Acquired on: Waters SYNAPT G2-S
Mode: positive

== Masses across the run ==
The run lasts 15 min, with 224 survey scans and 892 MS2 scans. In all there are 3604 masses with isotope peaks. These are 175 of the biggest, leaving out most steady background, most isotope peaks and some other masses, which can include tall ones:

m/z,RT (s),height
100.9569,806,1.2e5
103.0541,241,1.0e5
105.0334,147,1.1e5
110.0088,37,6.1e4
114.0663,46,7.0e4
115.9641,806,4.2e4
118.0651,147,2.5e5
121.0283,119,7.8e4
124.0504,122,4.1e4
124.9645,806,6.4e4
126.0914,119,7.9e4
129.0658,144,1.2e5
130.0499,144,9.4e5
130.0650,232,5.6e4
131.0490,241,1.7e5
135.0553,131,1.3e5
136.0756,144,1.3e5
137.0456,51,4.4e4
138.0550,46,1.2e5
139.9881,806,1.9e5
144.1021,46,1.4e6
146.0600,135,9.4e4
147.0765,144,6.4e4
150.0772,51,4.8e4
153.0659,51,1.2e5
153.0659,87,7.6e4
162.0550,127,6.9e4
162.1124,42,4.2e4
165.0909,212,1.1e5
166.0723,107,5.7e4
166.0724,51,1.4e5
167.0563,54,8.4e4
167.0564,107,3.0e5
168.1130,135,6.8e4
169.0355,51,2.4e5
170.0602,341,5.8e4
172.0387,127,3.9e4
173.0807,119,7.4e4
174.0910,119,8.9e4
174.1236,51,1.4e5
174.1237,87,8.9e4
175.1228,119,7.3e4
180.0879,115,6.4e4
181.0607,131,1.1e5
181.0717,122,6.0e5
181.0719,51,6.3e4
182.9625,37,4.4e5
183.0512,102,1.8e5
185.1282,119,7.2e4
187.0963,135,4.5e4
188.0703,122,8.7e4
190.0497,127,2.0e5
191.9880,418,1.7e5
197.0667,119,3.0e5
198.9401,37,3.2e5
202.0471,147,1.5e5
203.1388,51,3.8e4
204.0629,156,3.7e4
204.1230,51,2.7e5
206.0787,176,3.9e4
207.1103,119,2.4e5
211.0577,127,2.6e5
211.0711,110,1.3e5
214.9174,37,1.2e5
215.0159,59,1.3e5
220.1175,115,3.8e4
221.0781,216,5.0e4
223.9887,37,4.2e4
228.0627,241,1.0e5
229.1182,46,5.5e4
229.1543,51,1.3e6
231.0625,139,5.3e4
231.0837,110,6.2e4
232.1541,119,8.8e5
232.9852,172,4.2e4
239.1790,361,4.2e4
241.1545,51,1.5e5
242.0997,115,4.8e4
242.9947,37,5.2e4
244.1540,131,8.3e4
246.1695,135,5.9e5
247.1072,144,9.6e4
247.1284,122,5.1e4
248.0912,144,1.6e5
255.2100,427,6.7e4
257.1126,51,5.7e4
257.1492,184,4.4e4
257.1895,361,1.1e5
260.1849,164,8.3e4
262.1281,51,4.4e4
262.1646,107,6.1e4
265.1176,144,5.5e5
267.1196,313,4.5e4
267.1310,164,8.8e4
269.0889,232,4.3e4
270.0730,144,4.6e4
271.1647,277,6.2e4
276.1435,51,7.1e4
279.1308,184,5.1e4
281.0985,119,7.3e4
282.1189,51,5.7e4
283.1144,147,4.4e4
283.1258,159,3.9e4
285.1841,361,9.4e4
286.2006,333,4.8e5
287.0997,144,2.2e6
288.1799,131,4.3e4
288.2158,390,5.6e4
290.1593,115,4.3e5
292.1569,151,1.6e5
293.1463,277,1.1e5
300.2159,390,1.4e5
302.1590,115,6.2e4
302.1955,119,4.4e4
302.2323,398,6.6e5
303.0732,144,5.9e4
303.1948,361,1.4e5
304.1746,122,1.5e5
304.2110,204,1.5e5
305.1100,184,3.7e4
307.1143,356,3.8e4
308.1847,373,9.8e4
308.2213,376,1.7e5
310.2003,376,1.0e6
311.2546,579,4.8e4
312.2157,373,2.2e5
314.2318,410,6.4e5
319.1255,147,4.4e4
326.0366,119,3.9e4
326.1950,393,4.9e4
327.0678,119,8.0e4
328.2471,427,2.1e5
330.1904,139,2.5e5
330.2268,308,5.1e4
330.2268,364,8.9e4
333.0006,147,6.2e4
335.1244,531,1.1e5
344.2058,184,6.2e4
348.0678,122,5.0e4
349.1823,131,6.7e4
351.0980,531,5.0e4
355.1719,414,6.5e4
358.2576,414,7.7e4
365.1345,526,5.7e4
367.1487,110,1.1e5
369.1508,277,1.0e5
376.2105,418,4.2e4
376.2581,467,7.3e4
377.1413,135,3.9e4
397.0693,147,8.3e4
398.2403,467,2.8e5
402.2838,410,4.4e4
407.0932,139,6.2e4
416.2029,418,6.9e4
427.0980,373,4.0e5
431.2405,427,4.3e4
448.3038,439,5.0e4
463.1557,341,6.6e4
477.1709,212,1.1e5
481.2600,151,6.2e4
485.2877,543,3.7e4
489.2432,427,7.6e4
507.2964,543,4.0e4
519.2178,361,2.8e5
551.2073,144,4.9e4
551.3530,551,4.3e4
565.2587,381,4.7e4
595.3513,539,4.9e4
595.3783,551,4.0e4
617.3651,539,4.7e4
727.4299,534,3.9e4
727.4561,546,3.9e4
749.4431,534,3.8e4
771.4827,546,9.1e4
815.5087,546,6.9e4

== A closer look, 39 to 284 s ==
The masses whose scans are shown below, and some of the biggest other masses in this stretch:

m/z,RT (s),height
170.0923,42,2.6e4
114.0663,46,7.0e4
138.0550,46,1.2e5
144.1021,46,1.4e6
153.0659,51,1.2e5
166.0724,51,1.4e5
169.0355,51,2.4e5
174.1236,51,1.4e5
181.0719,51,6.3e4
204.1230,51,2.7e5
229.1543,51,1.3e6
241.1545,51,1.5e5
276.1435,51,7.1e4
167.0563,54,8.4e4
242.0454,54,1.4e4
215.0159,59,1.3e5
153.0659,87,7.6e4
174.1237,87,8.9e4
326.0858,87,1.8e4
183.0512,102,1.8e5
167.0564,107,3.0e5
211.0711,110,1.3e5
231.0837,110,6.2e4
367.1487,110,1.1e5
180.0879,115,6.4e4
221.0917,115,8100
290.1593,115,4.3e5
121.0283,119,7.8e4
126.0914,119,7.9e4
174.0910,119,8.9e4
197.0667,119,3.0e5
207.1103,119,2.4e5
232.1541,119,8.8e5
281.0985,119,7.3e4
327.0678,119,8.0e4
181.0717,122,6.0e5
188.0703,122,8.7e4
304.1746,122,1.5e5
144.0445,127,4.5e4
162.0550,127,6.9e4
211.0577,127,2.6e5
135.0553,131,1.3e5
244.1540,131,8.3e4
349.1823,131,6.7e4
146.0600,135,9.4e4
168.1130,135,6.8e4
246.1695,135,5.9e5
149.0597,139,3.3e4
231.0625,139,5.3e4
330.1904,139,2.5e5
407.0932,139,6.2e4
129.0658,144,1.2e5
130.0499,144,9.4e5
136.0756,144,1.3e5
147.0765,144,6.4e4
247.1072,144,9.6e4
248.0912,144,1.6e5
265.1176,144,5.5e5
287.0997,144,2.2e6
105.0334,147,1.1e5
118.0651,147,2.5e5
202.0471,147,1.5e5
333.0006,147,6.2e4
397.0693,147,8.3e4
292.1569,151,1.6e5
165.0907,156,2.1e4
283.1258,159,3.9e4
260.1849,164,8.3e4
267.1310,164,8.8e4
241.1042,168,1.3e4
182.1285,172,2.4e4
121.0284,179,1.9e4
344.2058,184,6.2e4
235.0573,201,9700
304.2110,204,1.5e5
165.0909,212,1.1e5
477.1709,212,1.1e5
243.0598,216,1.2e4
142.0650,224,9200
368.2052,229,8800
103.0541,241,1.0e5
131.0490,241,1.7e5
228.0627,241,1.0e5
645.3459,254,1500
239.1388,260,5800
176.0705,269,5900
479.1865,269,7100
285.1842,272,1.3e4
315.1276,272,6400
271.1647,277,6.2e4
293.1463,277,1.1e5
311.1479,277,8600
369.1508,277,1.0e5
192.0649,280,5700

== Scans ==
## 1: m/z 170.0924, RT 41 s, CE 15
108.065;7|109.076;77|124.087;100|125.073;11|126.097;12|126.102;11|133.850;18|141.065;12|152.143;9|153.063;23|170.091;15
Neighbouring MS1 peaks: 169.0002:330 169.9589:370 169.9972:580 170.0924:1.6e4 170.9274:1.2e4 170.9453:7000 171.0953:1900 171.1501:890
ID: Ion C7H12N3O2+, likely [M+H]+ of C7H11N3O2; structure open. Confidence 0.95. Class: Carboxylic acids and derivatives.
Peaks:
- 170.091 precursor
- 141.065 C6H9N2O2+ loss of CH3N
- 126.102 C6H12N3+ loss of CO2
- 124.087 C6H10N3+ loss of CH2O2
- 109.076 C6H9N2+ loss of CH3NO2
Chance of each structure for C7H11N3O2 [M+H]+:
- 1-Methyl-L-histidine, Cn1cnc(CC(N)C(=O)O)c1: 24%
- 3-methylhistidine, Cn1cncc1CC(N)C(=O)O: 11%
- none of these: 65%

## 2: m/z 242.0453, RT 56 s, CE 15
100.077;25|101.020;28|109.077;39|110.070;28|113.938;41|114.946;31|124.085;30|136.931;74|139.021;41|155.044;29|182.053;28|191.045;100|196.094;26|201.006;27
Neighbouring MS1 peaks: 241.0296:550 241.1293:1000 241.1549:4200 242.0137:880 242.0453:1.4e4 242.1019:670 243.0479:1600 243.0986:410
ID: Fragments with one fitting formula: 109.077 C6H9N2+.

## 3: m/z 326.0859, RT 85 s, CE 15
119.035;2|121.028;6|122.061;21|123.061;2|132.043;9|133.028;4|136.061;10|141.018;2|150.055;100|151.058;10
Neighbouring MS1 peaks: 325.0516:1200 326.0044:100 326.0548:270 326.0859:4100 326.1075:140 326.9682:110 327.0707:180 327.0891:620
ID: Ion C14H16NO8+, likely [M+H]+ of C14H15NO8; structure open. Confidence 0.92.
Peaks:
- 150.055 C8H8NO2+
- 136.061 C4H10NO4+
- 133.028 C8H5O2+
- 122.061 C7H8NO+
- 121.028 C7H5O2+

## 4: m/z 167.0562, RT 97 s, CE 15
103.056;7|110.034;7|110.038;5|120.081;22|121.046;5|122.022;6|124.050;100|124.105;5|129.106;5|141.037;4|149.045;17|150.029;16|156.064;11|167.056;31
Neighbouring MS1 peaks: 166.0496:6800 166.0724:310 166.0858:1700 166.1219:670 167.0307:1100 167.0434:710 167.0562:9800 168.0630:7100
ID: Ion C6H7N4O2+, likely [M+H]+ of C6H6N4O2; structure open. Confidence 0.96.
Peaks:
- 167.056 precursor
- 150.029 C6H4N3O2+ loss of NH3
- 149.045 C6H5N4O+ loss of H2O
- 124.050 C5H6N3O+ loss of HNCO
- 110.034 C4H4N3O+ loss of C2H3NO
Chance of each structure for C6H6N4O2 [M+H]+:
- 7-methylxanthine, Cn1cnc2nc(O)nc(O)c21: 47%
- 3-Methylxanthine, Cn1c(=O)[nH]c(=O)c2[nH]cnc21: 7%
- 9-Methylxanthine, Cn1cnc2c(=O)[nH]c(=O)[nH]c21: 4%
- none of these: 42%

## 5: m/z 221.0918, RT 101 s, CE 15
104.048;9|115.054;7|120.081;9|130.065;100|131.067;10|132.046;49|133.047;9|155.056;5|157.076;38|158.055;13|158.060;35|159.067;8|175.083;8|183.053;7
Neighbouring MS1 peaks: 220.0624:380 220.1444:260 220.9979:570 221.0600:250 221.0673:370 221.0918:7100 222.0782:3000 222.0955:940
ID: Ion C11H13N2O3+, likely [M+H]+ of C11H12N2O3; structure open. Confidence 0.95.
Peaks:
- 158.060 C10H8NO+ loss of CH5NO2
- 157.076 C10H9N2+ loss of CH2O2 + H2O
- 132.046 C8H6NO+ loss of C3H7NO2
- 130.065 C9H8N+ loss of C2H5NO3
- 120.081 C8H10N+
- 115.054 C9H7+
Chance of each structure for C11H12N2O3 [M+H]+:
- Oxindolylalanine, NC(CC1C(=O)Nc2ccccc21)C(=O)O: 39%
- 2-amino-3-(3-hydroxyindol-3-yl)propanoic acid, NC(CC1(O)C=Nc2ccccc21)C(=O)O: 5%
- 2-(3-amino-2-oxo-3,4-dihydro-1H-quinolin-4-yl)acetic acid, NC1C(=O)Nc2ccccc2C1CC(=O)O: 4%
- NC1CC2(O)C(O)c3ccccc3N2C1=O (in silico): 3%
- none of these: 49%

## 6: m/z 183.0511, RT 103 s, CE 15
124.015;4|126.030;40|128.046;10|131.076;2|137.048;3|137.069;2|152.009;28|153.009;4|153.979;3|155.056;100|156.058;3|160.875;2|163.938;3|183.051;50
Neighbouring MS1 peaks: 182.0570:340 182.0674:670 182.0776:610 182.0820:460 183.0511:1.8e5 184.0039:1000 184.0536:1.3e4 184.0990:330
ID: Ion C6H7N4O3+, likely [M+H]+ of C6H6N4O3; structure open. Confidence 0.97.
Peaks:
- 183.051 precursor
- 155.056 C5H7N4O2+ loss of CO
- 128.046 C4H6N3O2+ loss of C2HNO
- 126.030 C4H4N3O2+ loss of C2H3NO
Chance of each structure for C6H6N4O3 [M+H]+:
- 1-methyluric acid, Cn1c(=O)[nH]c2[nH]c(=O)[nH]c2c1=O: 36%
- 3-methyl-4,9-dihydropurine-2,6,8-trione, CN1C(=O)NC(=O)C2=NC(=O)NC21: 28%
- CN1C(=O)NC(=N)C(=NC=O)C1=O: 17%
- 2-methoxy-7,9-dihydro-1H-purine-6,8-dione, COc1nc2[nH]c(=O)[nH]c2c(=O)[nH]1: 8%
- none of these: 11%

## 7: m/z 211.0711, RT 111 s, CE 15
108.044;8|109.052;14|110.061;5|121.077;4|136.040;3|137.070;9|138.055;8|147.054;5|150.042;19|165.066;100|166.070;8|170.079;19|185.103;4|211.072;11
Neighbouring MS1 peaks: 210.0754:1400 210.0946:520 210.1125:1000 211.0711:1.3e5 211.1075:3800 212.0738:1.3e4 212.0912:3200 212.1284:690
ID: Ion C9H11N2O4+, likely [M+H]+ of C9H10N2O4; structure open. Confidence 0.81.
Peaks:
- 211.072 precursor
- 165.066 C8H9N2O2+ loss of CH2O2
- 147.054 C8H7N2O+ loss of CH2O2 + H2O
- 138.055 C7H8NO2+ loss of C2H3NO2
- 137.070 C7H9N2O+ loss of C2H2O3
- 110.061 C6H8NO+
- 108.044 C6H6NO+
Chance of each structure for C9H10N2O4 [M+H]+:
- 2-[(1-methyl-6-oxopyridine-3-carbonyl)amino]acetic acid, Cn1cc(C(=O)NCC(=O)O)ccc1=O: 12%
- none of these: 88%

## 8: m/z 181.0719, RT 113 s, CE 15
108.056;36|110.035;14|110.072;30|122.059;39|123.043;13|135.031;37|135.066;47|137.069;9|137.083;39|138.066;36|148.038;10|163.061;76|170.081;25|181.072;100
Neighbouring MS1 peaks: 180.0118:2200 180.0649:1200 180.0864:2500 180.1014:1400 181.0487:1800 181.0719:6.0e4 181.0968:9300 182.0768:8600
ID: Ion C7H9N4O2+, likely [M+H]+ of C7H8N4O2; structure open. Confidence 0.98.
Peaks:
- 181.072 precursor
- 163.061 C7H7N4O+ loss of H2O
- 138.066 C6H8N3O+ loss of HNCO
- 137.083 C6H9N4+ loss of CO2
- 135.066 C6H7N4+ loss of CH2O2
- 135.031 C5H3N4O+ loss of C2H6O
- 110.072 C5H8N3+ loss of C2HNO2
- 110.035 C4H4N3O+ loss of C3H5NO
- 108.056 C5H6N3+ loss of C2H3NO2
Chance of each structure for C7H8N4O2 [M+H]+:
- Theobromine, Cn1cnc2c1c(=O)[nH]c(=O)n2C: 23%
- none of these: 77%

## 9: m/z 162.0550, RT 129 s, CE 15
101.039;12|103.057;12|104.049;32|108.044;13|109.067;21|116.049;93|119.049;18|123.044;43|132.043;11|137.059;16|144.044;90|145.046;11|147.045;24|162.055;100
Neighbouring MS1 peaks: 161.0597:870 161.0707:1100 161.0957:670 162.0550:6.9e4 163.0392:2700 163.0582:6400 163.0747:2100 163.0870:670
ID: Ion formula C9H8NO2+; adduct and structure open. Confidence 0.98.
Peaks:
- 162.055 precursor
- 144.044 C9H6NO+ loss of H2O
- 123.044 C7H7O2+ loss of C2HN
- 119.049 C8H7O+ loss of HNCO
- 116.049 C8H6N+ loss of CH2O2
- 108.044 C6H6NO+ loss of C3H2O
- 104.049 C7H6N+ loss of C2H2O2
- 101.039 C8H5+ loss of CH3NO2
Chance of each structure for C9H7NO2 [M+H]+:
- Quinoline-4,8-diol, Oc1ccnc2c(O)cccc12: 4%
- 2H-indole-3-carboxylic acid, O=C(O)C1=c2ccccc2=NC1: 4%
- quinoline-2,6-diol, Oc1ccc2nc(O)ccc2c1: 3%
- none of these: 89%

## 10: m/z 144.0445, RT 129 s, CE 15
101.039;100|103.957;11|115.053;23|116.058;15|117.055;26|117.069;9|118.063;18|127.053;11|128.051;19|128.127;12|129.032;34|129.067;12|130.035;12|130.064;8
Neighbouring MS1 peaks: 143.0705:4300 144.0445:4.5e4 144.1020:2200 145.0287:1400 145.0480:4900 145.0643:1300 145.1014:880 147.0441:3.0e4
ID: Elutes with scan 9, whose fragments include this mass, so it may be a piece broken off in the ion source. From this scan alone: Ion formula C9H6NO+; adduct and structure open. This ion alone may not settle the call.

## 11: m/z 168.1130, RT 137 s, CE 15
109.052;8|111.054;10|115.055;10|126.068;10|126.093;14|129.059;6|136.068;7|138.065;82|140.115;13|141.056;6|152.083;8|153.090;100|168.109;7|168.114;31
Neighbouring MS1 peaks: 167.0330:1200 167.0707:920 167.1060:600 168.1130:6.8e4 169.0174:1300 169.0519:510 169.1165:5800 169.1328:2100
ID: Ion C8H14N3O+, likely [M+H]+ of C8H13N3O; structure open. Confidence 0.80.
Peaks:
- 168.114 precursor
- 152.083 C7H10N3O+ loss of CH4
- 138.065 C6H8N3O+ loss of C2H6
- 126.068 C5H8N3O+ loss of C3H6
- 111.054 C5H7N2O+ loss of C3H7N

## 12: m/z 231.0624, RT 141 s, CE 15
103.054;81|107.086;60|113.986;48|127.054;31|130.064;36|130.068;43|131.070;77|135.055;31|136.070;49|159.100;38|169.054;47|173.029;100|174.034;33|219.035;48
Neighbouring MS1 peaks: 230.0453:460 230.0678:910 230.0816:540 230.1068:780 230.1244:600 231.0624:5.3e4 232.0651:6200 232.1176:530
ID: Tentative composition C11H12NaO4+. This ion alone may not settle the call. Much of the strong signal is not assigned to this ion.

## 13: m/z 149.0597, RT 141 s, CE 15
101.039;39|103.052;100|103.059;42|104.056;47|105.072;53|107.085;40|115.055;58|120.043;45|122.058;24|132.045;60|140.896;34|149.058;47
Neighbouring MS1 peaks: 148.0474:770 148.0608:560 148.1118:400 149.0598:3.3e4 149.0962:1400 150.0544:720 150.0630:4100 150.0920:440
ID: Tentative composition C9H9O2+. Possibly formed in the source.

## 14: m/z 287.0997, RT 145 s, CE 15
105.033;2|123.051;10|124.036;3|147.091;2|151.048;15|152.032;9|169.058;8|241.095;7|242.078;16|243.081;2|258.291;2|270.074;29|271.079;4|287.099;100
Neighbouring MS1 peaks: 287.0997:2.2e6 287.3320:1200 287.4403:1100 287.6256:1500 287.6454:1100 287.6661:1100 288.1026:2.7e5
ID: C13H16N2O4, seen as [M+Na]+; assigned to Phenylacetylglutamine, NC(=O)CCC(NC(=O)Cc1ccccc1)C(=O)O. Confidence 0.90.
Peaks:
- 287.099 precursor
- 270.074 C13H13NNaO4+ loss of NH3
- 242.078 C12H13NNaO3+ loss of CH3NO
- 241.095 C12H14N2NaO2+ loss of CH2O2
- 169.058 C5H10N2NaO3+
- 152.032 C5H7NNaO3+
- 151.048 C5H8N2NaO2+
- 147.091 C9H11N2+
- 124.036 C4H7NNaO2+
- 105.033 C7H5O+
Chance of each structure for C13H16N2O4 [M+Na]+:
- Phenylacetylglutamine, NC(=O)CCC(NC(=O)Cc1ccccc1)C(=O)O: 90%
- none of these: 10%

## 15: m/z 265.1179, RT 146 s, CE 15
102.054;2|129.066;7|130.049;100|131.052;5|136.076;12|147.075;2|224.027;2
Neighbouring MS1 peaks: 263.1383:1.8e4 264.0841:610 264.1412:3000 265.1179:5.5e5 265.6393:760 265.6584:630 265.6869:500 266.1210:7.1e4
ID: Appears at about the same time as scan 14, and together they fit one molecule, C13H16N2O4, as [M+Na]+ there and [M+H]+ here. [M+H]+ of C13H16N2O4, probably Phenylacetylglutamine, NC(=O)CCC(NC(=O)Cc1ccccc1)C(=O)O. Confidence 0.79. Class: Carboxylic acids and derivatives.
Peaks:
- 136.076 C8H10NO+ (*NC(=O)Cc1ccccc1)
- 130.049 C5H8NO3+ (*C(CCC(N)=O)C(=O)O)
- 129.066 C5H9N2O2+
Chance of each structure for C13H16N2O4 [M+H]+:
- Phenylacetylglutamine, NC(=O)CCC(NC(=O)Cc1ccccc1)C(=O)O: 79%
- none of these: 21%

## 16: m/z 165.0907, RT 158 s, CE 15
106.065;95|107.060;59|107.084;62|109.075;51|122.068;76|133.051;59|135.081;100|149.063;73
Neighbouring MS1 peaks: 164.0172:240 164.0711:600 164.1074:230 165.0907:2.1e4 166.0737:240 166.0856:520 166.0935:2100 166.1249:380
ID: Tentative composition C10H13O2+. Much of the strong signal is not assigned to this ion.

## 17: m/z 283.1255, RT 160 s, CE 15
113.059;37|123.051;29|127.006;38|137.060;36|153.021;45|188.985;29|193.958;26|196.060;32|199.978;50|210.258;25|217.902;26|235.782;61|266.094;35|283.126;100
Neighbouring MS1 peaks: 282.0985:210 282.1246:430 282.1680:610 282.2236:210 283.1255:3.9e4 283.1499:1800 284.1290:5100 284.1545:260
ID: Tentative composition C11H20N2NaO5+. This ion alone may not settle the call. Much of the strong signal is not assigned to this ion.

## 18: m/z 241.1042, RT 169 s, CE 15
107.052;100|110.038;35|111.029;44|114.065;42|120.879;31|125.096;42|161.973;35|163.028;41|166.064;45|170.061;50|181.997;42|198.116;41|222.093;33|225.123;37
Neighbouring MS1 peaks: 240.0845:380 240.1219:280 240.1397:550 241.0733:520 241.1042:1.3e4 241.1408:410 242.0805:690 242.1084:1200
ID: Fragments with one fitting formula: 114.065 C4H8N3O+.

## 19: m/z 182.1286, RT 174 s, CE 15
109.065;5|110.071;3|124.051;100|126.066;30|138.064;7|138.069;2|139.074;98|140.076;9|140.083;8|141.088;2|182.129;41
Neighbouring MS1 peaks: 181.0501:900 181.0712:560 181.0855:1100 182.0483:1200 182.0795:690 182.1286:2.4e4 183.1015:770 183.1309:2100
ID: Ion C9H16N3O+, likely [M+H]+ of C9H15N3O; structure open. Confidence 0.98.
Peaks:
- 182.129 precursor
- 140.083 C6H10N3O+ loss of C3H6
- 126.066 C5H8N3O+ loss of C4H8
- 124.051 C5H6N3O+ loss of C4H10
- 109.065 C7H9O+ loss of C2H7N3

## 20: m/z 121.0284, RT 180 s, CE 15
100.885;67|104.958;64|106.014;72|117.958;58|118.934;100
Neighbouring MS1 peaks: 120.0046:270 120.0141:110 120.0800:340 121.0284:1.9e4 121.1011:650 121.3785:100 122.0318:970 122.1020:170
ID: Tentative composition C7H5O2+. Possibly formed in the source. Much of the strong signal is not assigned to this ion.

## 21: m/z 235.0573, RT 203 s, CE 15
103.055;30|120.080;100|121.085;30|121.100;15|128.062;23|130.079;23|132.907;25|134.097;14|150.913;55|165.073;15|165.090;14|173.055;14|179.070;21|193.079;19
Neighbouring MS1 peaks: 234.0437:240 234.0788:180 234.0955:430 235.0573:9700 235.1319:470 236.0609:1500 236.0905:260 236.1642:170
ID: Fragments with one fitting formula: 103.055 C8H7+.

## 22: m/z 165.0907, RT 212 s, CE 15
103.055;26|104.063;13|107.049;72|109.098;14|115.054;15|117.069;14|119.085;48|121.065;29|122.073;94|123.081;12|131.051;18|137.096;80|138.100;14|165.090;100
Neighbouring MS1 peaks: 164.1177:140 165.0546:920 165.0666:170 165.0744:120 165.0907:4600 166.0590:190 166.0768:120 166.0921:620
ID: Ion formula C10H13O2+; adduct and structure open. Confidence 1.00.
Peaks:
- 165.090 precursor
- 137.096 C9H13O+ loss of CO
- 123.081 C8H11O+ loss of C2H2O
- 121.065 C8H9O+ loss of C2H4O
- 119.085 C9H11+ loss of CH2O2
- 117.069 C9H9+ loss of CH4O2
- 115.054 C9H7+
- 107.049 C7H7O+ loss of C3H6O
- 103.055 C8H7+ loss of C2H6O2

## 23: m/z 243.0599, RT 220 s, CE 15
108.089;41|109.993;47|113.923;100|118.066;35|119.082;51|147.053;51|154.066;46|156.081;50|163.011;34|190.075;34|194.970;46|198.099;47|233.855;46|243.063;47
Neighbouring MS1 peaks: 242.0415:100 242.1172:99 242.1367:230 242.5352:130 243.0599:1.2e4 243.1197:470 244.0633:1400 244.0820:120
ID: Fragments with one fitting formula: 118.066 C8H8N+.

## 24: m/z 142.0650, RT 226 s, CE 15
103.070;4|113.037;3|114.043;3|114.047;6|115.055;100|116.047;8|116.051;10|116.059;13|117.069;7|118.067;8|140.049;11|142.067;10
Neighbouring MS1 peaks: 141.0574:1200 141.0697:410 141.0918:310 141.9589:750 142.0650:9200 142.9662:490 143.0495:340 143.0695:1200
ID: Ion formula C10H8N+; adduct and structure open. This scan alone may not settle the call. Confidence 0.97.
Peaks:
- 115.055 C9H7+ loss of HCN

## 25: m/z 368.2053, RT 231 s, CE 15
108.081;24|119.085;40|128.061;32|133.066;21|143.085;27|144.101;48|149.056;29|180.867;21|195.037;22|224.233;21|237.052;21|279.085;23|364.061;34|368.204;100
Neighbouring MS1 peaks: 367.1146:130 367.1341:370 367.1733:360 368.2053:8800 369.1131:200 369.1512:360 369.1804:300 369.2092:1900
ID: Fragments with one fitting formula: 108.081 C7H10N+.

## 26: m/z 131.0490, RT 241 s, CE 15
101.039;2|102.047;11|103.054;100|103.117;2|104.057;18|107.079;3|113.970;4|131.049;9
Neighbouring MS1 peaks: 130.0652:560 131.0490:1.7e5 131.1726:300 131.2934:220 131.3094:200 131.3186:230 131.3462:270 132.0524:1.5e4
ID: Ion formula C9H7O+; adduct and structure open. Confidence 0.99.
Peaks:
- 131.049 precursor
- 103.054 C8H7+ loss of CO
Chance of each structure for C9H8O2 [M+H-H2O]+:
- Cinnamic acid, O=C(O)C=Cc1ccccc1: 20%
- none of these: 80%

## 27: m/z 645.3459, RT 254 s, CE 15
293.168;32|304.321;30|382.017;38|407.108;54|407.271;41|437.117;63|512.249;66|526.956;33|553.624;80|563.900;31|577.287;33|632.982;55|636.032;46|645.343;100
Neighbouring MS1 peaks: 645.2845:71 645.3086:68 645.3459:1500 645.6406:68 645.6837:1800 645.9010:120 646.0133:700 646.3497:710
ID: Precursor loses C5H8 to 577.287. The spectrum may be mixed.

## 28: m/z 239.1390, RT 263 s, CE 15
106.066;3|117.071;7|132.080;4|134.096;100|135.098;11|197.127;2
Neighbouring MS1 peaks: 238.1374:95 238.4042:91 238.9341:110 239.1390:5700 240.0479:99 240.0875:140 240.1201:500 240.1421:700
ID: Ion C12H19N2O3+, likely [M+H]+ of C12H18N2O3; structure open. Confidence 0.95. Class: Carboxylic acids and derivatives.
Peaks:
- 134.096 C9H12N+
- 117.071 C9H9+
Chance of each structure for C12H18N2O3 [M+H]+:
- CC(=O)NC(CCCCn1cccc1)C(=O)O (in silico): 21%
- none of these: 79%

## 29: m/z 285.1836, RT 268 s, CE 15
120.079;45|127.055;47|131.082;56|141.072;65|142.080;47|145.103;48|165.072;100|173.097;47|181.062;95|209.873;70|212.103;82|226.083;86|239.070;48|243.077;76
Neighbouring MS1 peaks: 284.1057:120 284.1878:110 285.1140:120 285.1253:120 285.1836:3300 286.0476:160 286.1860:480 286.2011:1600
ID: Tentative composition C19H25O2+. This ion alone may not settle the call. Much of the strong signal is not assigned to this ion.

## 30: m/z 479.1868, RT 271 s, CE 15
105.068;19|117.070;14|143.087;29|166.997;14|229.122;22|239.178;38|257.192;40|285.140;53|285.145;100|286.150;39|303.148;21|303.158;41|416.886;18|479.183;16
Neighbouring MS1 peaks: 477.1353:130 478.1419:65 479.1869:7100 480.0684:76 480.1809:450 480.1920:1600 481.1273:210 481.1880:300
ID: Precursor loses C6H8O6 to 303.158. Fragments with one fitting formula: 143.087 C11H11+, 117.070 C9H9+. Tentative formulas, best first: C19H31N2O12+, score 0.30.

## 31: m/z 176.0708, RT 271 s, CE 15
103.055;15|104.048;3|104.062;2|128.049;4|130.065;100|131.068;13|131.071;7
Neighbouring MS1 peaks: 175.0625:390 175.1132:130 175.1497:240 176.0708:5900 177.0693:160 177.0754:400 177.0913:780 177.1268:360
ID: [M+H]+ of C10H9NO2, probably Indole-3-acetic acid, O=C(O)Cc1c[nH]c2ccccc12. This scan alone may not settle the call. Confidence 0.71.
Peaks:
- 130.065 C9H8N+ indolylmethyl (quinolinium)
- 103.055 C8H7+ loss of C2H3NO2
Chance of each structure for C10H9NO2 [M+H]+:
- Indole-3-acetic acid, O=C(O)Cc1c[nH]c2ccccc12: 71%
- none of these: 29%

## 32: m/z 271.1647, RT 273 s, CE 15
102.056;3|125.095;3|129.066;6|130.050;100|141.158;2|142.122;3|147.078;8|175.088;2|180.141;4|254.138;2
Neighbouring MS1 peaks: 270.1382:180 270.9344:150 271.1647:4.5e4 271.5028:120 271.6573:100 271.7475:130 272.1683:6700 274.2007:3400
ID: Ion C13H23N2O4+, likely [M+H]+ of C13H22N2O4; structure open. Confidence 0.90.
Peaks:
- 130.050 C5H8NO3+
- 129.066 C5H9N2O2+

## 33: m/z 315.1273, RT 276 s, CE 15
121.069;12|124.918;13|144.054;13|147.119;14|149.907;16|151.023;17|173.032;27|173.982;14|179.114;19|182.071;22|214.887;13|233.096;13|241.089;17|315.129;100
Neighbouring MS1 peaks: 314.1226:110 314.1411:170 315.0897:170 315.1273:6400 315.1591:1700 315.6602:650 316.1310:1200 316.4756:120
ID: No confident match or formula.

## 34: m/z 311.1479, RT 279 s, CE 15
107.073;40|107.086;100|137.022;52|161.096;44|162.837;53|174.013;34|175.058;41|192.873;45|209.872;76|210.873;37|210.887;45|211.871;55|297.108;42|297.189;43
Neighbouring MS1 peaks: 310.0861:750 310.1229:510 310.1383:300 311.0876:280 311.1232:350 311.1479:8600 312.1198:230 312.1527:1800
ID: Tentative composition C16H23O6+. This scan alone may not settle the call. Much of the strong signal is not assigned to this ion.

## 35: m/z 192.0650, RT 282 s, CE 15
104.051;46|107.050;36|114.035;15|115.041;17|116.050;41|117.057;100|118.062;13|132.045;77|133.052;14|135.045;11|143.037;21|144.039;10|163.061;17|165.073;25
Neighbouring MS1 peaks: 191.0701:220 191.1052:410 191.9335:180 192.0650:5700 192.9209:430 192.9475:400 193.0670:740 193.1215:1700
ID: Ion C10H10NO3+, likely [M+H]+ of C10H9NO3; structure open. Confidence 0.93.
Peaks:
- 135.045 C8H7O2+ loss of C2H3NO
- 132.045 C8H6NO+ loss of C2H4O2
- 116.050 C8H6N+ loss of C2H4O3
- 107.050 C7H7O+ loss of C3H3NO2
- 104.051 C7H6N+ loss of C3H4O3
Chance of each structure for C10H9NO3 [M+H]+:
- 1-Methoxyindole-3-carboxylic acid, COn1cc(C(=O)O)c2ccccc21: 26%
- methyl 1-hydroxyindole-3-carboxylate, COC(=O)c1cn(O)c2ccccc12: 9%
- methyl 1-oxido-1H-indol-1-ium-6-carboxylate, COC(=O)c1ccc2c(c1)[NH+]([O-])C=C2: 4%
- methyl 2-hydroxyindole-2-carboxylate, COC(=O)C1(O)C=c2ccccc2=N1: 3%
- none of these: 58%

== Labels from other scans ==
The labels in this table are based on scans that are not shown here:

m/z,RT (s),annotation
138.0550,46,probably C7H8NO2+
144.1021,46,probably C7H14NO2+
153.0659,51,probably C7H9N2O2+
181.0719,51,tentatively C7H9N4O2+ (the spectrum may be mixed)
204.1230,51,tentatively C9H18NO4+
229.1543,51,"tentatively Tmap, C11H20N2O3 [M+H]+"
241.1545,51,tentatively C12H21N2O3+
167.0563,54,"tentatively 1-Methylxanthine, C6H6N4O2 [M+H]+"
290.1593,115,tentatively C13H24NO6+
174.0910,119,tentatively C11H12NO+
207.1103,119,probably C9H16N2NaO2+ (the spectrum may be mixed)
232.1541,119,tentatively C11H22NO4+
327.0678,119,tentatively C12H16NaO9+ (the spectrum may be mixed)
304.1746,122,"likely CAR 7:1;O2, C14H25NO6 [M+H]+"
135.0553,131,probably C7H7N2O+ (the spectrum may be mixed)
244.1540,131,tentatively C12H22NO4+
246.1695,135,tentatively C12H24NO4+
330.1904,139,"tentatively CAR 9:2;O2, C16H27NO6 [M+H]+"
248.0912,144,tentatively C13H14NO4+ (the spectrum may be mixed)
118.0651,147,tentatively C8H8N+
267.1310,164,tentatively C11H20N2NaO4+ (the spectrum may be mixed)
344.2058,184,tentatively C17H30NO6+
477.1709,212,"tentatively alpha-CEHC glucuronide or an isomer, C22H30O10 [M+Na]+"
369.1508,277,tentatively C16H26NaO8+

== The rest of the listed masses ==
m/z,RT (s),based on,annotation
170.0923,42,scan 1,probably C7H11N3O2 [M+H]+
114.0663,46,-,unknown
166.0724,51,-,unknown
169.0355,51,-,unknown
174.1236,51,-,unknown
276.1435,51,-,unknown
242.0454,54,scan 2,unknown
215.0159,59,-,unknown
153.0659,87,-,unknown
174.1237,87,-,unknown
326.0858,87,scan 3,probably C14H15NO8 [M+H]+
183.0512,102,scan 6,probably C6H6N4O3 [M+H]+
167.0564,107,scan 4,probably C6H6N4O2 [M+H]+
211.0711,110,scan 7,probably C9H10N2O4 [M+H]+
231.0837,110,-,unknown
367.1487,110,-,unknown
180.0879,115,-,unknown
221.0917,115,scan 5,probably C11H12N2O3 [M+H]+
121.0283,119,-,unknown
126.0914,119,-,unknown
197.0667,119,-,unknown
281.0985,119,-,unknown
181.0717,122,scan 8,probably C7H8N4O2 [M+H]+
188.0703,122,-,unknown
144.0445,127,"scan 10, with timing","C9H6NO+, probably an in-source fragment of the molecule that gives 162.0550 (C9H8NO2+)"
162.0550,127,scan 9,C9H8NO2+
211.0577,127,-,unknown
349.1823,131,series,"likely an ethoxylated polymer, one of a series 44.026 Da apart in neutral mass"
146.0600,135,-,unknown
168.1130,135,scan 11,probably C8H13N3O [M+H]+
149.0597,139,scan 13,tentatively C9H9O2+
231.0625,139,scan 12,tentatively C11H12NaO4+ (the spectrum may be mixed)
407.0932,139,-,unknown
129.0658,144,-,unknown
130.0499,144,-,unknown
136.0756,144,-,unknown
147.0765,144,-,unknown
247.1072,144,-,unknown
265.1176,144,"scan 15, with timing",probably [M+H]+ of the molecule that gives 287.0997 (Phenylacetylglutamine)
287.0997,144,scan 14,"Phenylacetylglutamine, C13H16N2O4 [M+Na]+"
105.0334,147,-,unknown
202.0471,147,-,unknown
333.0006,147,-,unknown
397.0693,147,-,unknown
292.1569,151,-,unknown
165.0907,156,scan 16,tentatively C10H13O2+ (the spectrum may be mixed)
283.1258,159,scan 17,tentatively C11H20N2NaO5+ (the spectrum may be mixed)
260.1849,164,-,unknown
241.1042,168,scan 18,unknown
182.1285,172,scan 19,probably C9H15N3O [M+H]+
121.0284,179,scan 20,tentatively C7H5O2+ (the spectrum may be mixed)
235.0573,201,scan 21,unknown
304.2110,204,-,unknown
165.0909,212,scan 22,C10H13O2+
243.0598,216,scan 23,unknown
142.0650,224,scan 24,probably C10H8N+
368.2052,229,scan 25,unknown
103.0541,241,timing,probably an in-source fragment of the molecule that gives 131.0490 (C9H7O+)
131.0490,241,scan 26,C9H7O+
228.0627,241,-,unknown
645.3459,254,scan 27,unknown
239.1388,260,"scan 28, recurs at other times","probably C12H18N2O3 [M+H]+ (perhaps background, or a peak's tail)"
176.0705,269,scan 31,"likely Indole-3-acetic acid, C10H9NO2 [M+H]+"
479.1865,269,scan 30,unknown
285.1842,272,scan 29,tentatively C19H25O2+ (the spectrum may be mixed)
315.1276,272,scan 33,unknown
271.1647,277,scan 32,probably C13H22N2O4 [M+H]+
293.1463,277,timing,probably [M+Na]+ of the molecule that gives 271.1647 (C13H22N2O4)
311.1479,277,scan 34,tentatively C16H23O6+ (the spectrum may be mixed)
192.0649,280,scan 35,probably C10H9NO3 [M+H]+

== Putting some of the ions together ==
- At 144 s, 2 masses probably come from one molecule, Phenylacetylglutamine (C13H16N2O4): 287.0997 [M+Na]+ and 265.1176 [M+H]+.
- At 277 s, 2 masses probably come from one molecule, C13H22N2O4: 271.1647 [M+H]+ and 293.1463 [M+Na]+.